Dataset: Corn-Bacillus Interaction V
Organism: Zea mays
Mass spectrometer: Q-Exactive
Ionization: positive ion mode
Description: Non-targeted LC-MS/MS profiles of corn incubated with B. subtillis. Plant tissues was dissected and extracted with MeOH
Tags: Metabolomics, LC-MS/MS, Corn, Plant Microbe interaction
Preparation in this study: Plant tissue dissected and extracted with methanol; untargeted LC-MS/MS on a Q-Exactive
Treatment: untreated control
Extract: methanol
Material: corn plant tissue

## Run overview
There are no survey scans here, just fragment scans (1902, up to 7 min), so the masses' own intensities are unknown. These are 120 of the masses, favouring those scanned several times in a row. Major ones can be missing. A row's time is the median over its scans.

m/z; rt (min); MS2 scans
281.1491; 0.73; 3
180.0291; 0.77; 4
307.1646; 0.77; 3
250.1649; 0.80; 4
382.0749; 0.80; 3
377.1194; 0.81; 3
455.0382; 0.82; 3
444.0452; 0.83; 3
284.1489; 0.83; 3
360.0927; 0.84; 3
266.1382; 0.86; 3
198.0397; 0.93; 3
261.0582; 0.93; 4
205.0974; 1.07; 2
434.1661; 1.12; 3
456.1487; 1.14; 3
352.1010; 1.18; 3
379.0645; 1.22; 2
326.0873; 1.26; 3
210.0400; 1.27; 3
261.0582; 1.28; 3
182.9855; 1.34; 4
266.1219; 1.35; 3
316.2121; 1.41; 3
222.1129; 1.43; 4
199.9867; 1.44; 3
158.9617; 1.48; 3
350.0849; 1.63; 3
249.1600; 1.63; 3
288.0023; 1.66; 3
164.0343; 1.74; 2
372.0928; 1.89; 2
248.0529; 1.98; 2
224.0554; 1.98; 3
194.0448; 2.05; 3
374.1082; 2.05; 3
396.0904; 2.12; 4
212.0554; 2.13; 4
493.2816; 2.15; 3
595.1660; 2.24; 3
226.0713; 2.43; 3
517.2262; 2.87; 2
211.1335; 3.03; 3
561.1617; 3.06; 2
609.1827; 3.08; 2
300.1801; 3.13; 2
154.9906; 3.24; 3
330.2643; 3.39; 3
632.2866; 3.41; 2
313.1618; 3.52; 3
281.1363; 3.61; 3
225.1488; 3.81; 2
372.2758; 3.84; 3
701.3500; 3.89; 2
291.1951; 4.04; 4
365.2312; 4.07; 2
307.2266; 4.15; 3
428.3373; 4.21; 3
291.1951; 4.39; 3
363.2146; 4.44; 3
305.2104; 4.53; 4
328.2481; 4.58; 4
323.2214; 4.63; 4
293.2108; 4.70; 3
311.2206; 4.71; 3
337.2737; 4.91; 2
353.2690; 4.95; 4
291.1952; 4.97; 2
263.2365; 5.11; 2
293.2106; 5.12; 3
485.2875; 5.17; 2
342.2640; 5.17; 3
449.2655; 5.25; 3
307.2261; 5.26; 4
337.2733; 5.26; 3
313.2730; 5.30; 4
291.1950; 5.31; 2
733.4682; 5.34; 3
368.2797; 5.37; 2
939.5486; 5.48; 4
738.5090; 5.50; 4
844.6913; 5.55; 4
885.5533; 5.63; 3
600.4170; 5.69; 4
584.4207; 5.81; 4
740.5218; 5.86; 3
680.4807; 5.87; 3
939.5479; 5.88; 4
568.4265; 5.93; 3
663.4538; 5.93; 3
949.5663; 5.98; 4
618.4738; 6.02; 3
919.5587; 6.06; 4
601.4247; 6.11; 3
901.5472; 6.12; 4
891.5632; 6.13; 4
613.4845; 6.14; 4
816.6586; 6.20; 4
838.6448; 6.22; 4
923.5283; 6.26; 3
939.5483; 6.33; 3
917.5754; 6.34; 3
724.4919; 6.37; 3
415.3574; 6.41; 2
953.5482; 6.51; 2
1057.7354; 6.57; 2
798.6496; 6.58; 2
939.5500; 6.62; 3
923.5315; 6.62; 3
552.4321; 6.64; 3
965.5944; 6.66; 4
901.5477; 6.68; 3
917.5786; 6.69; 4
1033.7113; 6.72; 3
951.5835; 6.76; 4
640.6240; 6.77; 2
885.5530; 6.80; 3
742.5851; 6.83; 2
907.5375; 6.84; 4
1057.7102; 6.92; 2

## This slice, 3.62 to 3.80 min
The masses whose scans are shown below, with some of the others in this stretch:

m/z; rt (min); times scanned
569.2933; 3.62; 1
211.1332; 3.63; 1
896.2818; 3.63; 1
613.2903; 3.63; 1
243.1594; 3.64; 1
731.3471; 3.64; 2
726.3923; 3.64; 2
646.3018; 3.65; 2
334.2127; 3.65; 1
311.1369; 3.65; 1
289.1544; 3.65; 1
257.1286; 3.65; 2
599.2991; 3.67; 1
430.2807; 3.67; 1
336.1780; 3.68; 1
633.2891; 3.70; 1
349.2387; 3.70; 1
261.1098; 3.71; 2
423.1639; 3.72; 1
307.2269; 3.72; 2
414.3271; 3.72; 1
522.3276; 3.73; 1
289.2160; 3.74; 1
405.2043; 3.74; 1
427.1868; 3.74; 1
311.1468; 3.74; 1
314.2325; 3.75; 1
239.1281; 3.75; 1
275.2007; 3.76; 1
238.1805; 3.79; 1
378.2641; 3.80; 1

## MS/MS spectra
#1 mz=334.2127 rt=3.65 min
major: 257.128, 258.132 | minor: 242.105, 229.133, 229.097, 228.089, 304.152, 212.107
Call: Ion formula probably C18H28N3O3+.
Assigned peaks:
- 257.128: C15H17N2O2+
- 229.133: C14H17N2O+

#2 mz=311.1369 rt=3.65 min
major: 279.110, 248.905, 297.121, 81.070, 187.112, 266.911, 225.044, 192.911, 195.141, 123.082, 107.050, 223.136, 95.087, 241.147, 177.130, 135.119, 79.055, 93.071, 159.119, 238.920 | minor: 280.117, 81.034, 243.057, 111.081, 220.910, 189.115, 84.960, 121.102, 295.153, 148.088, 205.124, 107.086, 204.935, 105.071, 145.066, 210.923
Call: Likely formula C16H20N2O3 ([M+Na]+, ion C16H20N2NaO3+). This ion alone may not settle the call.
Assigned peaks:
- 297.121: C15H18N2NaO3+ (loss of CH2)
- 280.117: C15H17N2NaO2+•
- 279.110: C15H16N2NaO2+ (loss of CH4O)
- 241.147: C16H19NO+•
- 223.136: C16H17N+•
- 189.115: C12H15NO+•
- 187.112: C13H15O+
- 111.081: C7H11O+
- 107.086: C8H11+
- 105.071: C8H9+
- 95.087: C7H11+
- 81.070: C6H9+
- 81.034: C5H5O+
- 79.055: C6H7+

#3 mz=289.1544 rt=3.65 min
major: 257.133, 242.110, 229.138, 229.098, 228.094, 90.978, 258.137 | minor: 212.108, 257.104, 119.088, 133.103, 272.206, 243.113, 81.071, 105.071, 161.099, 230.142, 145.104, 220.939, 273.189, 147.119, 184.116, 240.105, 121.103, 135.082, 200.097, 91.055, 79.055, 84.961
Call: Appears at about the same time as scan 2, and together they fit one molecule, C16H20N2O3, as [M+Na]+ there and [M+H]+ here. So this ion is probably C16H21N2O3+.

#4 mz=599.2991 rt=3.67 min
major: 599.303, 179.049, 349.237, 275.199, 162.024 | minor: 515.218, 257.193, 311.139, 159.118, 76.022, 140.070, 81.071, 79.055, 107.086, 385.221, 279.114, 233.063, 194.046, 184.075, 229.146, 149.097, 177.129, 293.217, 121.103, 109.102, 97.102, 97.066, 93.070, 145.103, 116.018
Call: By mass alone: 107.086 C8H11+, 97.102 C7H13+, 97.066 C6H9O+, 93.070 C7H9+, 81.071 C6H9+, 79.055 C6H7+.

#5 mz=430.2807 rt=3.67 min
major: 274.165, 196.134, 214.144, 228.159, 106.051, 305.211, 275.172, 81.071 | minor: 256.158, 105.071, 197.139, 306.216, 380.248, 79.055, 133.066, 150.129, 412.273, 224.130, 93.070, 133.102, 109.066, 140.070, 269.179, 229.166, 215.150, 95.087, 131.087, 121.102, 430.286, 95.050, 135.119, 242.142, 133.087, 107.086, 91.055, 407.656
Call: By mass alone: 133.102 C10H13+, 93.070 C7H9+, 81.071 C6H9+, 79.055 C6H7+.

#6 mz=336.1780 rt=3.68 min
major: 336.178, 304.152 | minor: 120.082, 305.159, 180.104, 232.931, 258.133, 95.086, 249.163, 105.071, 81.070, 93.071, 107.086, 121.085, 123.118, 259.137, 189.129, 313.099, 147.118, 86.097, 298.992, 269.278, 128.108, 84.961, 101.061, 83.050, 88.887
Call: Ion formula probably C16H27NNaO5+. This ion alone may not settle the call.
Assigned peaks:
- 336.178: precursor
- 305.159: C15H24NNaO4+•
- 304.152: C15H23NNaO4+ (loss of CH4O)
- 258.133: C12H20NO5+ (loss of C4H7Na)
- 147.118: C11H15+
- 123.118: C9H15+
- 107.086: C8H11+
- 105.071: C8H9+
- 101.061: C5H9O2+
- 95.086: C7H11+
- 93.071: C7H9+
- 86.097: C5H12N+
- 81.070: C6H9+

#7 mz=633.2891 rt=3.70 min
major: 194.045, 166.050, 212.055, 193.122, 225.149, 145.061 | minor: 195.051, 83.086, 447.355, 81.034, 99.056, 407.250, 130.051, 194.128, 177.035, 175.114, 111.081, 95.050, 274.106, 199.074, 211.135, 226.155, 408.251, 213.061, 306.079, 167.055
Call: By mass alone: 145.061 C5H9N2O3+, 111.081 C7H11O+, 99.056 C4H7N2O+, 83.086 C6H11+, 81.034 C5H5O+.

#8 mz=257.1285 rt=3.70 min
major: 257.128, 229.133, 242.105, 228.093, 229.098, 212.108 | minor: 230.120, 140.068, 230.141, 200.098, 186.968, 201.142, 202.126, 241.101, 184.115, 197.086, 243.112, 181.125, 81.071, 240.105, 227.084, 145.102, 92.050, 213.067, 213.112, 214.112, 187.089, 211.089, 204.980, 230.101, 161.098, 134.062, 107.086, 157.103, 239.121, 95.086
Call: The ion is C15H17N2O2+. A better scan would help confirm this.
Assigned peaks:
- 257.128: precursor
- 243.112: C14H15N2O2+ (loss of CH2)
- 242.105: C14H14N2O2+•
- 229.133: C14H17N2O+ (loss of CO)
- 229.098: C13H13N2O2+ (loss of C2H4)
- 212.108: C14H14NO+ (loss of CH3NO)
- 145.102: C11H13+
- 107.086: C8H11+
- 95.086: C7H11+
- 92.050: C6H6N+
- 81.071: C6H9+

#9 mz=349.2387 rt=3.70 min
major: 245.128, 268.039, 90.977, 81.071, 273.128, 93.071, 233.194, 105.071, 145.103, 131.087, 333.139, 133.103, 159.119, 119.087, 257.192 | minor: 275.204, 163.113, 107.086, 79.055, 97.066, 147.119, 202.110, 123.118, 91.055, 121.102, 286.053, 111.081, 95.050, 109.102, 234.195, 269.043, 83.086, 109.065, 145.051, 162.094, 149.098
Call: The ion is C21H33O4+. A better scan would help confirm this.

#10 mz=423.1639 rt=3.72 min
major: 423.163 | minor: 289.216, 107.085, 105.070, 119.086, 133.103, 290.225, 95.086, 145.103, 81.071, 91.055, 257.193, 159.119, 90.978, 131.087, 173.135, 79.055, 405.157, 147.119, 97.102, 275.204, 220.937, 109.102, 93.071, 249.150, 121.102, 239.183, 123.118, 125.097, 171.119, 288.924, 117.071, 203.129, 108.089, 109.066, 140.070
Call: Ion formula probably C19H28NaO9+. This ion alone may not settle the call.

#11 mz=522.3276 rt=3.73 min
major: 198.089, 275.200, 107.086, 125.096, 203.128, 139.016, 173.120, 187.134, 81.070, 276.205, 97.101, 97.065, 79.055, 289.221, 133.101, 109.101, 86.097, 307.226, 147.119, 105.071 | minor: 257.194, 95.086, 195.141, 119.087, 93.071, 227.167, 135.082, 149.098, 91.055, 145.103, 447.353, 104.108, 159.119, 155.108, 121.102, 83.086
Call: The ion is C25H48NO10+.
Assigned peaks:
- 275.200: C18H27O2+
- 227.167: C16H21N+•
- 203.128: C10H19O4+
- 198.089: C10H14O4+•
- 187.134: C10H19O3+
- 173.120: C12H15N+•
- 133.101: C10H13+
- 125.096: C8H13O+
- 109.101: C8H13+
- 107.086: C8H11+
- 105.071: C8H9+
- 97.101: C7H13+
- 97.065: C6H9O+
- 95.086: C7H11+
- 93.071: C7H9+
- 91.055: C7H7+
- 83.086: C6H11+
- 81.070: C6H9+
- 79.055: C6H7+

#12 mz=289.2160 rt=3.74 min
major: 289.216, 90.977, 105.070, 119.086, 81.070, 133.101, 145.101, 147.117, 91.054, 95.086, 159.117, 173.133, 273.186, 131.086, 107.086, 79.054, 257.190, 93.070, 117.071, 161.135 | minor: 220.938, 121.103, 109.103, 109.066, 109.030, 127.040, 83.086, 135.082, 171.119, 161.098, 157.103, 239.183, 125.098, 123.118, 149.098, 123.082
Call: The ion is C19H29O2+.
Assigned peaks:
- 289.216: precursor
- 273.186: C18H25O2+ (loss of CH4)
- 257.190: C18H25O+ (loss of CH4O)
- 173.133: C13H17+
- 159.117: C12H15+
- 147.117: C11H15+
- 145.101: C11H13+
- 133.101: C10H13+
- 131.086: C10H11+
- 119.086: C9H11+
- 107.086: C8H11+
- 105.070: C8H9+
- 95.086: C7H11+
- 93.070: C7H9+
- 91.054: C7H7+
- 83.086: C6H11+
- 81.070: C6H9+
- 79.054: C6H7+

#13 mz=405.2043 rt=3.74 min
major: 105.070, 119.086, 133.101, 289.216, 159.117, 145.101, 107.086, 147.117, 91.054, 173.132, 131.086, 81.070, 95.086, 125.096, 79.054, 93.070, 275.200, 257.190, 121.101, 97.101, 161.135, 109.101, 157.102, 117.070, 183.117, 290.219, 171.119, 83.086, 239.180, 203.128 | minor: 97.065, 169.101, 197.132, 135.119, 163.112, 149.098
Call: Tentative formulas, best first: C26H29O4+ 0.11; C24H30NaO4+ 0.09. By mass alone: 173.132 C13H17+, 169.101 C13H13+, 159.117 C12H15+, 157.102 C12H13+, 147.117 C11H15+, 145.101 C11H13+, 133.101 C10H13+, 131.086 C10H11+, 119.086 C9H11+, 117.070 C9H9+, 109.101 C8H13+, 107.086 C8H11+, 105.070 C8H9+, 97.101 C7H13+, 97.065 C6H9O+, 95.086 C7H11+, 93.070 C7H9+, 91.054 C7H7+, 83.086 C6H11+, 81.070 C6H9+, 79.054 C6H7+.

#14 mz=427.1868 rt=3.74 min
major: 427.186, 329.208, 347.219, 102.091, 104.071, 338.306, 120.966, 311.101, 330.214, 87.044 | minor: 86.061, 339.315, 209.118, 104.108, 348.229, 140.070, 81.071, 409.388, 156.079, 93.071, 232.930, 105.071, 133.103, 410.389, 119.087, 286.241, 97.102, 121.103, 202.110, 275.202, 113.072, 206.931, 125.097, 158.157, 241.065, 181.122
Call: Neutral losses: HPO3 to 347.219, H3PO4 to 329.208. By mass alone: 105.071 C8H9+, 104.071 C4H10NO2+, 97.102 C7H13+, 93.071 C7H9+, 87.044 C4H7O2+, 86.061 C4H8NO+, 81.071 C6H9+.

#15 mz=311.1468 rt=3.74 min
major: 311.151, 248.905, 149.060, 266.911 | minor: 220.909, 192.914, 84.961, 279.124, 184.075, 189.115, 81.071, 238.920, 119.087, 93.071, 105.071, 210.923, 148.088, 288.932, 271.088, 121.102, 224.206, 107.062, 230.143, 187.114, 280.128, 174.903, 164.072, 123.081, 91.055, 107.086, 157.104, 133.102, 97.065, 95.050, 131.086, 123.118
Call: By mass alone: 131.086 C10H11+, 123.081 C8H11O+, 107.086 C8H11+, 105.071 C8H9+, 97.065 C6H9O+, 95.050 C6H7O+, 93.071 C7H9+, 91.055 C7H7+, 81.071 C6H9+.

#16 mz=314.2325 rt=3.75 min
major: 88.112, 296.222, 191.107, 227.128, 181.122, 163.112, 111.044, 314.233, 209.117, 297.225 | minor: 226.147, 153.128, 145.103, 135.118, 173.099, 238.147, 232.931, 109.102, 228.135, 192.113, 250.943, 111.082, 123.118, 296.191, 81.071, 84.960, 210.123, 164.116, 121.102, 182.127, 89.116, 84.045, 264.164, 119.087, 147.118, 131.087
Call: Ion formula probably C17H32NO4+.
Assigned peaks:
- 314.233: precursor
- 296.222: C17H30NO3+ (loss of H2O)
- 227.128: C12H19O4+ (loss of C5H13N)
- 181.122: C11H17O2+
- 163.112: C11H15O+
- 153.128: C10H17O+
- 123.118: C9H15+
- 111.044: C6H7O2+
- 88.112: C5H14N+

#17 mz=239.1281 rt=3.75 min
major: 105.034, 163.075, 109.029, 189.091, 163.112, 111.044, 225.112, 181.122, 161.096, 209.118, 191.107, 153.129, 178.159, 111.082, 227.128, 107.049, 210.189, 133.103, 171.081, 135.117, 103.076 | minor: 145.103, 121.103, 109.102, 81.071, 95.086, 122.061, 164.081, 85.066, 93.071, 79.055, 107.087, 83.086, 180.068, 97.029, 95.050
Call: Likely formula C13H18O4 ([M+H]+, ion C13H19O4+).
Assigned peaks:
- 225.112: C12H17O4+ (loss of CH2)
- 209.118: C12H17O3+ (loss of CH2O)
- 191.107: C12H15O2+ (loss of CH4O2)
- 189.091: C12H13O2+
- 181.122: C11H17O2+ (loss of C2H2O2)
- 171.081: C12H11O+
- 163.112: C11H15O+ (loss of C2H4O3)
- 163.075: C10H11O2+ (loss of C3H8O2)
- 161.096: C11H13O+ (loss of C2H6O3)
- 135.117: C10H15+
- 111.044: C6H7O2+
- 109.029: C6H5O2+
- 107.049: C7H7O+
- 105.034: C7H5O+
- 97.029: C5H5O2+
- 95.086: C7H11+
- 93.071: C7H9+
- 85.066: C5H9O+
- 83.086: C6H11+
- 81.071: C6H9+
- 79.055: C6H7+

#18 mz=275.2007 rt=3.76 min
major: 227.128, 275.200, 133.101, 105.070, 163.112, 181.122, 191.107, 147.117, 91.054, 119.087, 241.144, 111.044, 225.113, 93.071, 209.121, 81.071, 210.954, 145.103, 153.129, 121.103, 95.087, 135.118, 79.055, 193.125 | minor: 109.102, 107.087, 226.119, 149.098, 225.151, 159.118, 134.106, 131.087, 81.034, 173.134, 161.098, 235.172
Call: The ion is C18H27O2+.

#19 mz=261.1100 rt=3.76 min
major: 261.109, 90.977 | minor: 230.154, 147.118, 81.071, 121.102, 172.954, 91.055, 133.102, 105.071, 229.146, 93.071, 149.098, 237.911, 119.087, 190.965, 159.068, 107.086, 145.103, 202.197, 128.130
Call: Elutes with scan 17, and together they fit one molecule, C13H18O4, as [M+H]+ there and [M+Na]+ here. The ion is then C13H18NaO4+.

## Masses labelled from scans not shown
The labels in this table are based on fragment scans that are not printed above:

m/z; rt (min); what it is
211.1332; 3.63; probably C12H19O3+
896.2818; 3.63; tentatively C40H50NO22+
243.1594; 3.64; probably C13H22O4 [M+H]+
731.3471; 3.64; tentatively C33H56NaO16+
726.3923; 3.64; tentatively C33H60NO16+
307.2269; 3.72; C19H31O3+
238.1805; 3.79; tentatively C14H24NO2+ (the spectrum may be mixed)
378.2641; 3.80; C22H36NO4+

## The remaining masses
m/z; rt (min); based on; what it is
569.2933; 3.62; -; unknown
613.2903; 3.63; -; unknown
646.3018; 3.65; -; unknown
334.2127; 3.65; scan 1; tentatively C18H28N3O3+
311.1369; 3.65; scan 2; probably C16H20N2O3 [M+Na]+
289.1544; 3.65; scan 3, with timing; probably [M+H]+ of the molecule that gives 311.1369 (C16H20N2O3)
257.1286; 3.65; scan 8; probably C15H17N2O2+
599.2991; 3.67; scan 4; unknown
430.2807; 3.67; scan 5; unknown
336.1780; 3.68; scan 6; tentatively C16H27NNaO5+
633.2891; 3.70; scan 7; unknown
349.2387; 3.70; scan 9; probably C21H33O4+
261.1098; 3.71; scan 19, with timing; probably [M+Na]+ of the molecule that gives 239.1281 (C13H18O4)
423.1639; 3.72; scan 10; tentatively C19H28NaO9+
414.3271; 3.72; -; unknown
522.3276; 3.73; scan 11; C25H48NO10+
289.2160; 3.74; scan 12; C19H29O2+
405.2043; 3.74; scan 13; unknown
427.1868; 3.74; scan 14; unknown
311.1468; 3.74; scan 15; unknown
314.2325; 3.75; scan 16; tentatively C17H32NO4+
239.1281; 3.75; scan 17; probably C13H18O4 [M+H]+
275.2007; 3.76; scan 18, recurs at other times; probably C18H27O2+ (perhaps background, or a peak's tail)

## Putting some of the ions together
- At 3.65 min, 2 masses probably come from one molecule, C16H20N2O3: 311.1369 [M+Na]+ and 289.1544 [M+H]+.
- At 3.75 min, 2 masses probably come from one molecule, C13H18O4: 239.1281 [M+H]+ and 261.1098 [M+Na]+.